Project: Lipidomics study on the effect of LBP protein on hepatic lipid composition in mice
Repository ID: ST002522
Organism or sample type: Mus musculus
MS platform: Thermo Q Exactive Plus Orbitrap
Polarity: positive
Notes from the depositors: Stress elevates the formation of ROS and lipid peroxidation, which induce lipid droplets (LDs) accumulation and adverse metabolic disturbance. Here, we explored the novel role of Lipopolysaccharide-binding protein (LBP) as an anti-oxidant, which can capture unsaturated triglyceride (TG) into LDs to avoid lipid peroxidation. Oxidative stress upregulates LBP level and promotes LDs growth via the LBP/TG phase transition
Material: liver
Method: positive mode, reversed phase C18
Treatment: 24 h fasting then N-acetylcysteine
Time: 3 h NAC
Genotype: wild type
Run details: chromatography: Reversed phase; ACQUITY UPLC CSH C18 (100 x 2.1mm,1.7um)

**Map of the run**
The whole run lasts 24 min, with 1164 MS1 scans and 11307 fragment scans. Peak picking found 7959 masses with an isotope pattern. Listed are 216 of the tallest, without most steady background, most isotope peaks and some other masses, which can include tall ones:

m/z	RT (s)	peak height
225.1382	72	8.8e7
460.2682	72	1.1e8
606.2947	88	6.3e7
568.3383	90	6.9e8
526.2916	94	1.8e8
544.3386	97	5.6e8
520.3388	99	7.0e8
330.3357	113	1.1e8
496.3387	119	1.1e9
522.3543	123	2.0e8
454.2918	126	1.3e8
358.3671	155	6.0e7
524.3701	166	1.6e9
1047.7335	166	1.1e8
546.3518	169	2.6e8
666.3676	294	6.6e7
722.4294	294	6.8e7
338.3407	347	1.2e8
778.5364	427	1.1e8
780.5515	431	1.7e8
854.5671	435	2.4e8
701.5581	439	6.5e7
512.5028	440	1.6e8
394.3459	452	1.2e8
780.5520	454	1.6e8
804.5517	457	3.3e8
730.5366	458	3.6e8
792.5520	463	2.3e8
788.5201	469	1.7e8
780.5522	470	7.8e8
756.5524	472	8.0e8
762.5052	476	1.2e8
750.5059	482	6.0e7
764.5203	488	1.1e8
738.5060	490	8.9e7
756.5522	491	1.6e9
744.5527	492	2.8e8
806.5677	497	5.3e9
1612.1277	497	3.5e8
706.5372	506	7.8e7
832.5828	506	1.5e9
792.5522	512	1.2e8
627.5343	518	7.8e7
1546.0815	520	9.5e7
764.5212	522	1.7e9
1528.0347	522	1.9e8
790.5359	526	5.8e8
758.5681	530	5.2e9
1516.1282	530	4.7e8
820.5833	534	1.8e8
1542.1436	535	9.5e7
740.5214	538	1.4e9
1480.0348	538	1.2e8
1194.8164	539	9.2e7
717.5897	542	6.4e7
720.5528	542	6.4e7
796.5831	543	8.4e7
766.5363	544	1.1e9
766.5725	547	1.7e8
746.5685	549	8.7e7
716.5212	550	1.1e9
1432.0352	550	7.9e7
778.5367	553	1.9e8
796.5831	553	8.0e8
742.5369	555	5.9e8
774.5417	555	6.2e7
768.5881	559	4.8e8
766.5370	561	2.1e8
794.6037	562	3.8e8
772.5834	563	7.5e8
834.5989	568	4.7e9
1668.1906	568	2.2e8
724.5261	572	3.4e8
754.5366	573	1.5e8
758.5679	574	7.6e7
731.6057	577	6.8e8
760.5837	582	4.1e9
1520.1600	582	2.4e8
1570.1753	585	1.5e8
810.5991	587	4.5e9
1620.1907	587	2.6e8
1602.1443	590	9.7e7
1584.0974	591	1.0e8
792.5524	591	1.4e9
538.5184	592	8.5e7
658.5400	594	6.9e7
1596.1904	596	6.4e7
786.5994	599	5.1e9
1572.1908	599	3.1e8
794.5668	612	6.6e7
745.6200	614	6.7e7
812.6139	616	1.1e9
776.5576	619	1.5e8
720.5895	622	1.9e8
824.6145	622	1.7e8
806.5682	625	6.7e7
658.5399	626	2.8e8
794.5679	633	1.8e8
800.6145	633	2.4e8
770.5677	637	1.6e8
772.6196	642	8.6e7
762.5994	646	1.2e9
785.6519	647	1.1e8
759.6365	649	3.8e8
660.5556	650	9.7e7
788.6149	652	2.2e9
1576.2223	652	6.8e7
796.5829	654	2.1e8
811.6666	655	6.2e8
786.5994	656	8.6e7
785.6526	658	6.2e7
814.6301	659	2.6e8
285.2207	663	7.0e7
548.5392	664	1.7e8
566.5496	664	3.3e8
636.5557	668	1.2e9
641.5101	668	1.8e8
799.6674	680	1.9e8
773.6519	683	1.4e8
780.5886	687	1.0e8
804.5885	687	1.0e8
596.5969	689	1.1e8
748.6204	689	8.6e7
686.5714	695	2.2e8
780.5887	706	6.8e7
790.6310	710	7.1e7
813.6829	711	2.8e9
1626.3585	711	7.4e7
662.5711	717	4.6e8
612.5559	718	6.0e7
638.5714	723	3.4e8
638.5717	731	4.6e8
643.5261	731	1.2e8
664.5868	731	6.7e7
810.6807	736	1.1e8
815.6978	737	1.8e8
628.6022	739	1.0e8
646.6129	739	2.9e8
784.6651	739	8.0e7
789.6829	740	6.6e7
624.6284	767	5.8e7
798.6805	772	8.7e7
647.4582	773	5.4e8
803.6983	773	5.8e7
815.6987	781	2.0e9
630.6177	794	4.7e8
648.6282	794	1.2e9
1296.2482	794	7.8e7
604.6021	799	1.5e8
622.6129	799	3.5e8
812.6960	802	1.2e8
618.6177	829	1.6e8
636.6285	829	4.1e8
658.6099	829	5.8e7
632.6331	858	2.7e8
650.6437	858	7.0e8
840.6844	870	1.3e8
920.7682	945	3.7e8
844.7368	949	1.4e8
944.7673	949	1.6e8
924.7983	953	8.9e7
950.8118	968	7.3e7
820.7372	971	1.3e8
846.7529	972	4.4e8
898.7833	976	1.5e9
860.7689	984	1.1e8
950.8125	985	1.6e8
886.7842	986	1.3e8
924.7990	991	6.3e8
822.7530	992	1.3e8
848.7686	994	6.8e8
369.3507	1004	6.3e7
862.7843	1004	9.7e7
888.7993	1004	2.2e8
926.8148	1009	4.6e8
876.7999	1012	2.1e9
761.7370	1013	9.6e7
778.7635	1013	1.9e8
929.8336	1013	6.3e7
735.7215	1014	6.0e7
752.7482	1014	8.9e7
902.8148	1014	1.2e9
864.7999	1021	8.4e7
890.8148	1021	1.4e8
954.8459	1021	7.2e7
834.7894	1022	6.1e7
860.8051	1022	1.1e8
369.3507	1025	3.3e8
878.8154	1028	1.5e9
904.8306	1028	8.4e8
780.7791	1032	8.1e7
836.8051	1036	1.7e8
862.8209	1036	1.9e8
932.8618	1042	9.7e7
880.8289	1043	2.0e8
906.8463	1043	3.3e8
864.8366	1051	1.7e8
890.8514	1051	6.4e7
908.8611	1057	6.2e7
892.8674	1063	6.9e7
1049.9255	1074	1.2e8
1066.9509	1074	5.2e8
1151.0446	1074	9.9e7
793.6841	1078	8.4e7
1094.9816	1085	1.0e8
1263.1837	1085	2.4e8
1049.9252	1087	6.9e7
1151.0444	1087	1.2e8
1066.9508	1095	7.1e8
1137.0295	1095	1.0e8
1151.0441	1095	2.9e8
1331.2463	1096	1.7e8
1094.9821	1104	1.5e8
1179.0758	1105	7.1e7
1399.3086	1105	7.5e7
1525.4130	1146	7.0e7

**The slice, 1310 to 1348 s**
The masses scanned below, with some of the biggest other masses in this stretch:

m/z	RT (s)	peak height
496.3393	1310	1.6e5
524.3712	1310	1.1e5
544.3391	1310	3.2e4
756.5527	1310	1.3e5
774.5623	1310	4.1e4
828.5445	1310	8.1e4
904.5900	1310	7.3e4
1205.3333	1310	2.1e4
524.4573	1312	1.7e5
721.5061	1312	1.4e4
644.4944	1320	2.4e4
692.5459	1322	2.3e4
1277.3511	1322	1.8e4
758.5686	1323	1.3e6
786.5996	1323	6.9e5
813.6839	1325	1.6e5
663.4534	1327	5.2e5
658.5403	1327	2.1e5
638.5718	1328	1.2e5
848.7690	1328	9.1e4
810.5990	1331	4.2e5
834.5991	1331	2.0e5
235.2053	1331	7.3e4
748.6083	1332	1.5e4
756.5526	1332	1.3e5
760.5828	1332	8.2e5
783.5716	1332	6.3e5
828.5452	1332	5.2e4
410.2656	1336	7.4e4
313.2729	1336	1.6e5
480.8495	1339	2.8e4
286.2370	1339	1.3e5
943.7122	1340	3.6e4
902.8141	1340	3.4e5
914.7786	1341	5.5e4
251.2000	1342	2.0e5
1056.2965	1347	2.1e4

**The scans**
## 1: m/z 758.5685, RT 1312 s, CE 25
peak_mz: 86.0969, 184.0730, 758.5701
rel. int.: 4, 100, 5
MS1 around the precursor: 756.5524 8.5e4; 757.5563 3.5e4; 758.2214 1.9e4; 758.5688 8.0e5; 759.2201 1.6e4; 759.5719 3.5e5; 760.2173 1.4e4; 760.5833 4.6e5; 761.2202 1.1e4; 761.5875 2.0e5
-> Lipid PC 34:2 (C42H80NO8P, [M+H]+); chains and positions are not fixed. Confidence 0.99.
Peak formulas, by exact mass: 184.0730 = C5H15NO4P+; 758.5701 = precursor

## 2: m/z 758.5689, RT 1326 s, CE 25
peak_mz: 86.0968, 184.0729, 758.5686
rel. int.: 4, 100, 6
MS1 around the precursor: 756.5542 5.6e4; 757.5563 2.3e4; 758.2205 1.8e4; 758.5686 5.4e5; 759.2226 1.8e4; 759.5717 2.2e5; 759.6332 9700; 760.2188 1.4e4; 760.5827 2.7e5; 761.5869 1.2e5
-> Lipid PC 34:2 (C42H80NO8P, [M+H]+); chains and positions are not fixed. Confidence 0.99.
Peak formulas, by exact mass: 86.0968 = C5H12N+; 184.0729 = C5H15NO4P+; 758.5686 = precursor

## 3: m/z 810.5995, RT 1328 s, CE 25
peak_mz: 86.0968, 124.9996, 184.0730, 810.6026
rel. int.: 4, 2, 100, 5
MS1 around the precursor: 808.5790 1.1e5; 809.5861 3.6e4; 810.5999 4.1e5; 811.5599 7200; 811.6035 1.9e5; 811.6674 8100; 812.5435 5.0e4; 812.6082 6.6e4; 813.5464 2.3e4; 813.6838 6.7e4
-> Ion C46H85NO8P+, likely [M+H]+ of C46H84NO8P; structure open. Confidence 1.00. Likely class: Glycerophospholipids.
Peak formulas, by exact mass: 86.0968 = C5H12N+; 184.0730 = C5H15NO4P+; 810.6026 = precursor

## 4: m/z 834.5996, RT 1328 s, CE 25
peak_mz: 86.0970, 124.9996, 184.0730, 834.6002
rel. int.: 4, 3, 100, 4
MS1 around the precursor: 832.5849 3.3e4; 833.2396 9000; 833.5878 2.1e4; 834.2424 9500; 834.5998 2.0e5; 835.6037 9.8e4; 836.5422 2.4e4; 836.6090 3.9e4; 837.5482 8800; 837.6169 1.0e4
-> Ion C48H85NO8P+, likely [M+H]+ of C48H84NO8P; structure open. Confidence 1.00. Likely class: Glycerophospholipids.
Peak formulas, by exact mass: 86.0970 = C5H12N+; 184.0730 = C5H15NO4P+; 834.6002 = precursor

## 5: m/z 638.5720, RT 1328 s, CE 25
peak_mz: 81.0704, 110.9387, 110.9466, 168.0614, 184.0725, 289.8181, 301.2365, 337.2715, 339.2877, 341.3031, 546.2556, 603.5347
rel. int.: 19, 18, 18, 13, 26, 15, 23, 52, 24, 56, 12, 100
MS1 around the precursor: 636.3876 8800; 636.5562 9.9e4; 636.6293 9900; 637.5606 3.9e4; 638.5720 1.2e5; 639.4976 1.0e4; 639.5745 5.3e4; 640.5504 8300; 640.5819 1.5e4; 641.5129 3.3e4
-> diacylglycerol; DG 36:2; C39H72O5; [M+NH4]+. Only the total of carbons and double bonds is known.
Peak formulas, by exact mass: 81.0704 = C6H9+; 301.2365 = C17H33O4+; 603.5347 = C39H71O4+ (H2O + NH3 lost)

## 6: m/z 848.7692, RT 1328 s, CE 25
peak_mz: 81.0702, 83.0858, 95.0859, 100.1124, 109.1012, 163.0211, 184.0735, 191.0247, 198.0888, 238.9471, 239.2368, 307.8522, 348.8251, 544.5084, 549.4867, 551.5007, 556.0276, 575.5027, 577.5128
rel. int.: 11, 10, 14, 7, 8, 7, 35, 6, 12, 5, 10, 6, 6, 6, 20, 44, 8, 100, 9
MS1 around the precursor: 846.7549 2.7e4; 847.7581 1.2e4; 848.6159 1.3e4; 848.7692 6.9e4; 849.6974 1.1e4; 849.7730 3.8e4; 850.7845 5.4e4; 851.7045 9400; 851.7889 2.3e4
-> Level 3: TG 50:2 | C53H98O6 | [M+NH4]+. Sum composition; the individual chains are not resolved.
Peak formulas, by exact mass: 81.0702 = C6H9+; 83.0858 = C6H11+; 95.0859 = C7H11+; 100.1124 = C6H14N+; 109.1012 = C8H13+; 198.0888 = C10H14O4+•; 239.2368 = C16H31O+; 544.5084 = C36H66NO2+; 549.4867 = C35H65O4+; 575.5027 = C37H67O4+

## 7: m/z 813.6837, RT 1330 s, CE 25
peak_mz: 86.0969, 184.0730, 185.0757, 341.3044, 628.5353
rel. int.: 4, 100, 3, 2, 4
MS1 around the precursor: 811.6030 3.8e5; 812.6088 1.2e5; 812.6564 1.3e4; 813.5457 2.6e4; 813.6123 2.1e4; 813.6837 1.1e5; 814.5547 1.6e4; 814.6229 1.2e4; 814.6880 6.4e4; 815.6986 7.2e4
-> Fragments are those of a sphingomyelin. Mass fits SM 42:2;O2, C47H93N2O6P, as [M+H]+. Sum composition; the individual chains are not resolved.
Peak formulas, by exact mass: 184.0730 = C5H15NO4P+

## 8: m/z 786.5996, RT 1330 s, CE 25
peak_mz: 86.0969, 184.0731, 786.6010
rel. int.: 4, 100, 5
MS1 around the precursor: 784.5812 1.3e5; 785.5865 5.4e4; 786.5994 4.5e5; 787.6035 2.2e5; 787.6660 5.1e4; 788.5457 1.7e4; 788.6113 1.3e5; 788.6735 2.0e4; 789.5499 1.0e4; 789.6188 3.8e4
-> The ion is C44H85NO8P+. Confidence 1.00. Likely class: Glycerophospholipids.
Peak formulas, by exact mass: 184.0731 = C5H15NO4P+; 786.6010 = precursor

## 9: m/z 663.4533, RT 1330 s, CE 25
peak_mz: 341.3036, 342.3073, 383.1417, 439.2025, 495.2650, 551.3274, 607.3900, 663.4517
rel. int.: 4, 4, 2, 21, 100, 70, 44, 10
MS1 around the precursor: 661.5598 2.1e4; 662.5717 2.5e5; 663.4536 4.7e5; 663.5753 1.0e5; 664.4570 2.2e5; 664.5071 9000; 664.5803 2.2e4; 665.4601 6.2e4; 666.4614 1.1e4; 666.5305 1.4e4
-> Tris(2,4-di-tert-butylphenyl)phosphate, C42H63O4P, [M+H]+, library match (level 2). SMILES CC(C)(C)c1ccc(OP(=O)(Oc2ccc(C(C)(C)C)cc2C(C)(C)C)Oc2ccc(C(C)(C)C)cc2C(C)(C)C)c(C(C)(C)C)c1. (Organic acids and derivatives / Organic phosphoric acids and derivatives).
Peak formulas, by exact mass: 383.1417 = C22H24O4P+; 439.2025 = C26H32O4P+; 495.2650 = C30H40O4P+; 551.3274 = C34H48O4P+; 607.3900 = C38H56O4P+ (C4H8 lost); 663.4517 = precursor

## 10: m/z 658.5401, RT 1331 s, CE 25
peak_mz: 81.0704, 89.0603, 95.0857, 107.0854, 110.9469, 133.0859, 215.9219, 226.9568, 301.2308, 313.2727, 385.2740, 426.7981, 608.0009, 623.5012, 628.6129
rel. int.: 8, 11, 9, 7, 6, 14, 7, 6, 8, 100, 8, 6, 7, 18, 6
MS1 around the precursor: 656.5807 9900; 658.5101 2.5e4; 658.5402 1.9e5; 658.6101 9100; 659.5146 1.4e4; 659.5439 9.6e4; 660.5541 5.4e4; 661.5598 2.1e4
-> Level 3: DG 16:0_22:6 | C41H68O5 | [M+NH4]+. Chain lengths come from the fragments; sn-positions and double-bond positions are open.
Peak formulas, by exact mass: 81.0704 = C6H9+; 95.0857 = C7H11+; 107.0854 = C8H11+; 385.2740 = C25H37O3+

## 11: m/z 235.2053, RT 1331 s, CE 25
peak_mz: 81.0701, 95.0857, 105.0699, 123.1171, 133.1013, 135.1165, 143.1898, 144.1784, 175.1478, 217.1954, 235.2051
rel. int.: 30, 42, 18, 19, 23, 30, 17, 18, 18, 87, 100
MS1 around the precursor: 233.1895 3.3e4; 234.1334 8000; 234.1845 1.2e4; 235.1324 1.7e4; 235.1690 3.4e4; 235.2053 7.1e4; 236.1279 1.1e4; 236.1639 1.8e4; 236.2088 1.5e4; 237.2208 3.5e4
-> The ion is C16H27O+. Confidence 0.95.
Peak formulas, by exact mass: 81.0701 = C6H9+; 95.0857 = C7H11+; 105.0699 = C8H9+; 123.1171 = C9H15+; 133.1013 = C10H13+; 135.1165 = C10H15+; 175.1478 = C13H19+ (C3H8O lost); 217.1954 = C16H25+ (H2O lost); 235.2051 = precursor

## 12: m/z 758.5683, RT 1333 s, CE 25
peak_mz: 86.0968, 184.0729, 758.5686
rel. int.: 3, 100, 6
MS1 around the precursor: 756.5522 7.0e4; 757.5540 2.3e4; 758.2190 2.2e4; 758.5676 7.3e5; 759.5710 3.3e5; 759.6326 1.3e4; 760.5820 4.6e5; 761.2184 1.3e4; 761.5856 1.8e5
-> Lipid PC 34:2 (C42H80NO8P, [M+H]+); chains and positions are not fixed. Confidence 0.99.
Peak formulas, by exact mass: 184.0729 = C5H15NO4P+; 758.5686 = precursor

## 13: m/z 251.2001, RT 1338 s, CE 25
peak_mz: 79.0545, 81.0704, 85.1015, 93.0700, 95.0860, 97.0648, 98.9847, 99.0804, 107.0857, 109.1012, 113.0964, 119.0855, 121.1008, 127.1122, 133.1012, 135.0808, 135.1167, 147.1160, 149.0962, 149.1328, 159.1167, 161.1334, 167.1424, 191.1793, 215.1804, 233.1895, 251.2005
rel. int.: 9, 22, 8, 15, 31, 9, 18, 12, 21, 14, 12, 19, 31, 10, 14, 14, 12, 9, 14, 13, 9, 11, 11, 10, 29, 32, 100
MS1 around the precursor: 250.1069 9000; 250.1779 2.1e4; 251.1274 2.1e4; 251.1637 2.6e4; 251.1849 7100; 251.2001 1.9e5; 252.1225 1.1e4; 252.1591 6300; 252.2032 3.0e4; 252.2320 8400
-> The ion is C16H27O2+. Confidence 1.00.
Peak formulas, by exact mass: 79.0545 = C6H7+; 81.0704 = C6H9+; 85.1015 = C6H13+; 93.0700 = C7H9+; 95.0860 = C7H11+; 97.0648 = C6H9O+; 99.0804 = C6H11O+; 107.0857 = C8H11+; 109.1012 = C8H13+; 113.0964 = C7H13O+; 119.0855 = C9H11+; 121.1008 = C9H13+; 127.1122 = C8H15O+; 133.1012 = C10H13+; 135.0808 = C9H11O+; 135.1167 = C10H15+; 149.0962 = C10H13O+; 149.1328 = C11H17+; 161.1334 = C12H17+ (C4H10O2 lost); 167.1424 = C11H19O+ (C5H8O lost); 191.1793 = C14H23+ (C2H4O2 lost); 215.1804 = C16H23+ (2 H2O lost); 233.1895 = C16H25O+ (H2O lost); 251.2005 = precursor

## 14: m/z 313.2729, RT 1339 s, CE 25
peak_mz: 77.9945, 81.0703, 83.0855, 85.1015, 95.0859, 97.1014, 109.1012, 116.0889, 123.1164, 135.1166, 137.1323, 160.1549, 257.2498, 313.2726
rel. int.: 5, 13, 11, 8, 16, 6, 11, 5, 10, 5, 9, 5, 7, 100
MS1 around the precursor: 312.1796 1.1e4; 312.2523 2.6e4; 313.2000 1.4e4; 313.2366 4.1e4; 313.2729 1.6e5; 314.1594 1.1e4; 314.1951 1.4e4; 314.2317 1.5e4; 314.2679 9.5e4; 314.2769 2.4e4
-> The ion is C19H37O3+. Confidence 1.00.
Peak formulas, by exact mass: 81.0703 = C6H9+; 83.0855 = C6H11+; 85.1015 = C6H13+; 95.0859 = C7H11+; 97.1014 = C7H13+; 109.1012 = C8H13+; 123.1164 = C9H15+; 135.1166 = C10H15+; 137.1323 = C10H17+; 313.2726 = precursor

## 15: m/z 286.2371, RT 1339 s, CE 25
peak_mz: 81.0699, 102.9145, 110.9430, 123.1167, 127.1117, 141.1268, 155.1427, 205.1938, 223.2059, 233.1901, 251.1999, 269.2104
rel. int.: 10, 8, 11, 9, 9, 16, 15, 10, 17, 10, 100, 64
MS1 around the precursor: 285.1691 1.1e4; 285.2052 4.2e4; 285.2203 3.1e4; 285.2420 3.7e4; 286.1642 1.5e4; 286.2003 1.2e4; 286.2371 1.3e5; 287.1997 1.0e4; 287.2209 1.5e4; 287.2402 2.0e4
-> Ion C16H32NO3+, likely [M+NH4]+ of C16H28O3; structure open. Confidence 0.84.
Peak formulas, by exact mass: 81.0699 = C6H9+; 123.1167 = C9H15+; 127.1117 = C8H15O+; 141.1268 = C9H17O+; 155.1427 = C10H19O+; 223.2059 = C15H27O+ (CH5NO2 lost); 233.1901 = C16H25O+ (2 H2O + NH3 lost); 251.1999 = C16H27O2+ (H2O + NH3 lost); 269.2104 = C16H29O3+ (NH3 lost)

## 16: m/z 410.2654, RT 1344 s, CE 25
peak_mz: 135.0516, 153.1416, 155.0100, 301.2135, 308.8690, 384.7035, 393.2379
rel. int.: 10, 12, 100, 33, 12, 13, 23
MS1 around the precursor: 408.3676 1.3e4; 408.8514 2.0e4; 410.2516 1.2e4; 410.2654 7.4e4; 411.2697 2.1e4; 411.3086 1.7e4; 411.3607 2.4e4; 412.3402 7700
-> Tentative composition C19H41NO6P+. This scan alone may not settle the call.

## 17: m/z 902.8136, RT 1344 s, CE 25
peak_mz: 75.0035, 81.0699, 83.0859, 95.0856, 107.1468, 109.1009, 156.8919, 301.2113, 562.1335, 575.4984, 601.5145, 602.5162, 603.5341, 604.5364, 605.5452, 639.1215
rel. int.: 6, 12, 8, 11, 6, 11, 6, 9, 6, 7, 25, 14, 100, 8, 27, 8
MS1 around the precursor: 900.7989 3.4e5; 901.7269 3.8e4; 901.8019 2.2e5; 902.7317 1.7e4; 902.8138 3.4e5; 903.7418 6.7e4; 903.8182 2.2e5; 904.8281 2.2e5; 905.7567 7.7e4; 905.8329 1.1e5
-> [M+NH4]+ of TG 54:3, C57H104O6 (rule-based lipid annotation). Sum composition; the individual chains are not resolved.
Peak formulas, by exact mass: 81.0699 = C6H9+; 83.0859 = C6H11+; 95.0856 = C7H11+; 109.1009 = C8H13+; 602.5162 = C38H68NO4+; 603.5341 = C39H71O4+

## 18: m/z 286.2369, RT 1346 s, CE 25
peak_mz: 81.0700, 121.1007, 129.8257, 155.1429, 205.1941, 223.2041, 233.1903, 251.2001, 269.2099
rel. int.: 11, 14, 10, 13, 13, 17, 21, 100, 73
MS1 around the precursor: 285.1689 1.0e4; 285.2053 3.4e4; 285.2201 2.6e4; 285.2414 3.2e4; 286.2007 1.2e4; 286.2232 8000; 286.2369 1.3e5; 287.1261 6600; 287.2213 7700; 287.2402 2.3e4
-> Ion C16H32NO3+, likely [M+NH4]+ of C16H28O3; structure open. Confidence 0.85.
Peak formulas, by exact mass: 81.0700 = C6H9+; 121.1007 = C9H13+; 155.1429 = C10H19O+; 233.1903 = C16H25O+ (2 H2O + NH3 lost); 251.2001 = C16H27O2+ (H2O + NH3 lost)

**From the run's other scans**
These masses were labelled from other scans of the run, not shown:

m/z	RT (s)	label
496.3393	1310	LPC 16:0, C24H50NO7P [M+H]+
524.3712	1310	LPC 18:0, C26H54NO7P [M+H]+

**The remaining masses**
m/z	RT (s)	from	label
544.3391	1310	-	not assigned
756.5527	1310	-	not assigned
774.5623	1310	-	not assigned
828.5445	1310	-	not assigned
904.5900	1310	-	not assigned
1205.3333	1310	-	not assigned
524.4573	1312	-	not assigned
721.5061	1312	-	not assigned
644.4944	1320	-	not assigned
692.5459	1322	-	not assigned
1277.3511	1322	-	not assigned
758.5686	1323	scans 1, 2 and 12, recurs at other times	PC 34:2, C42H80NO8P [M+H]+ (perhaps background, or a peak's tail)
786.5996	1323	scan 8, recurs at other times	C44H85NO8P+ (perhaps background, or a peak's tail)
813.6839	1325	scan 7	SM 42:2;O2, C47H93N2O6P [M+H]+
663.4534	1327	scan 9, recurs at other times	putatively Tris(2,4-di-tert-butylphenyl)phosphate, C42H63O4P [M+H]+, usually a lab contaminant (perhaps background, or a peak's tail)
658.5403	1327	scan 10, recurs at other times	DG 16:0_22:6, C41H68O5 [M+NH4]+ (perhaps background, or a peak's tail)
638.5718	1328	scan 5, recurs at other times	DG 36:2, C39H72O5 [M+NH4]+ (perhaps background, or a peak's tail)
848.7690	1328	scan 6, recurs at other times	TG 50:2, C53H98O6 [M+NH4]+ (perhaps background, or a peak's tail)
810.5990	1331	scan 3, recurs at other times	probably C46H84NO8P [M+H]+ (perhaps background, or a peak's tail)
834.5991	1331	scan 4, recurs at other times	probably C48H84NO8P [M+H]+ (perhaps background, or a peak's tail)
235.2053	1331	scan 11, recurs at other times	C16H27O+ (perhaps background, or a peak's tail)
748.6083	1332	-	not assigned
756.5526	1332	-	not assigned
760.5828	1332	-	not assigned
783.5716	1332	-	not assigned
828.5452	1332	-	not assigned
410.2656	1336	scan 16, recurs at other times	tentatively C19H41NO6P+ (perhaps background, or a peak's tail)
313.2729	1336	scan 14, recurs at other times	C19H37O3+ (perhaps background, or a peak's tail)
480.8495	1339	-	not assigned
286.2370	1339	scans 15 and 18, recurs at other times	probably C16H28O3 [M+NH4]+ (perhaps background, or a peak's tail)
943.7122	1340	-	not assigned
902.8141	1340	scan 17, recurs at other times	TG 54:3, C57H104O6 [M+NH4]+ (perhaps background, or a peak's tail)
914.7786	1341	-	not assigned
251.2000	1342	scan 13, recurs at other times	C16H27O2+ (perhaps background, or a peak's tail)
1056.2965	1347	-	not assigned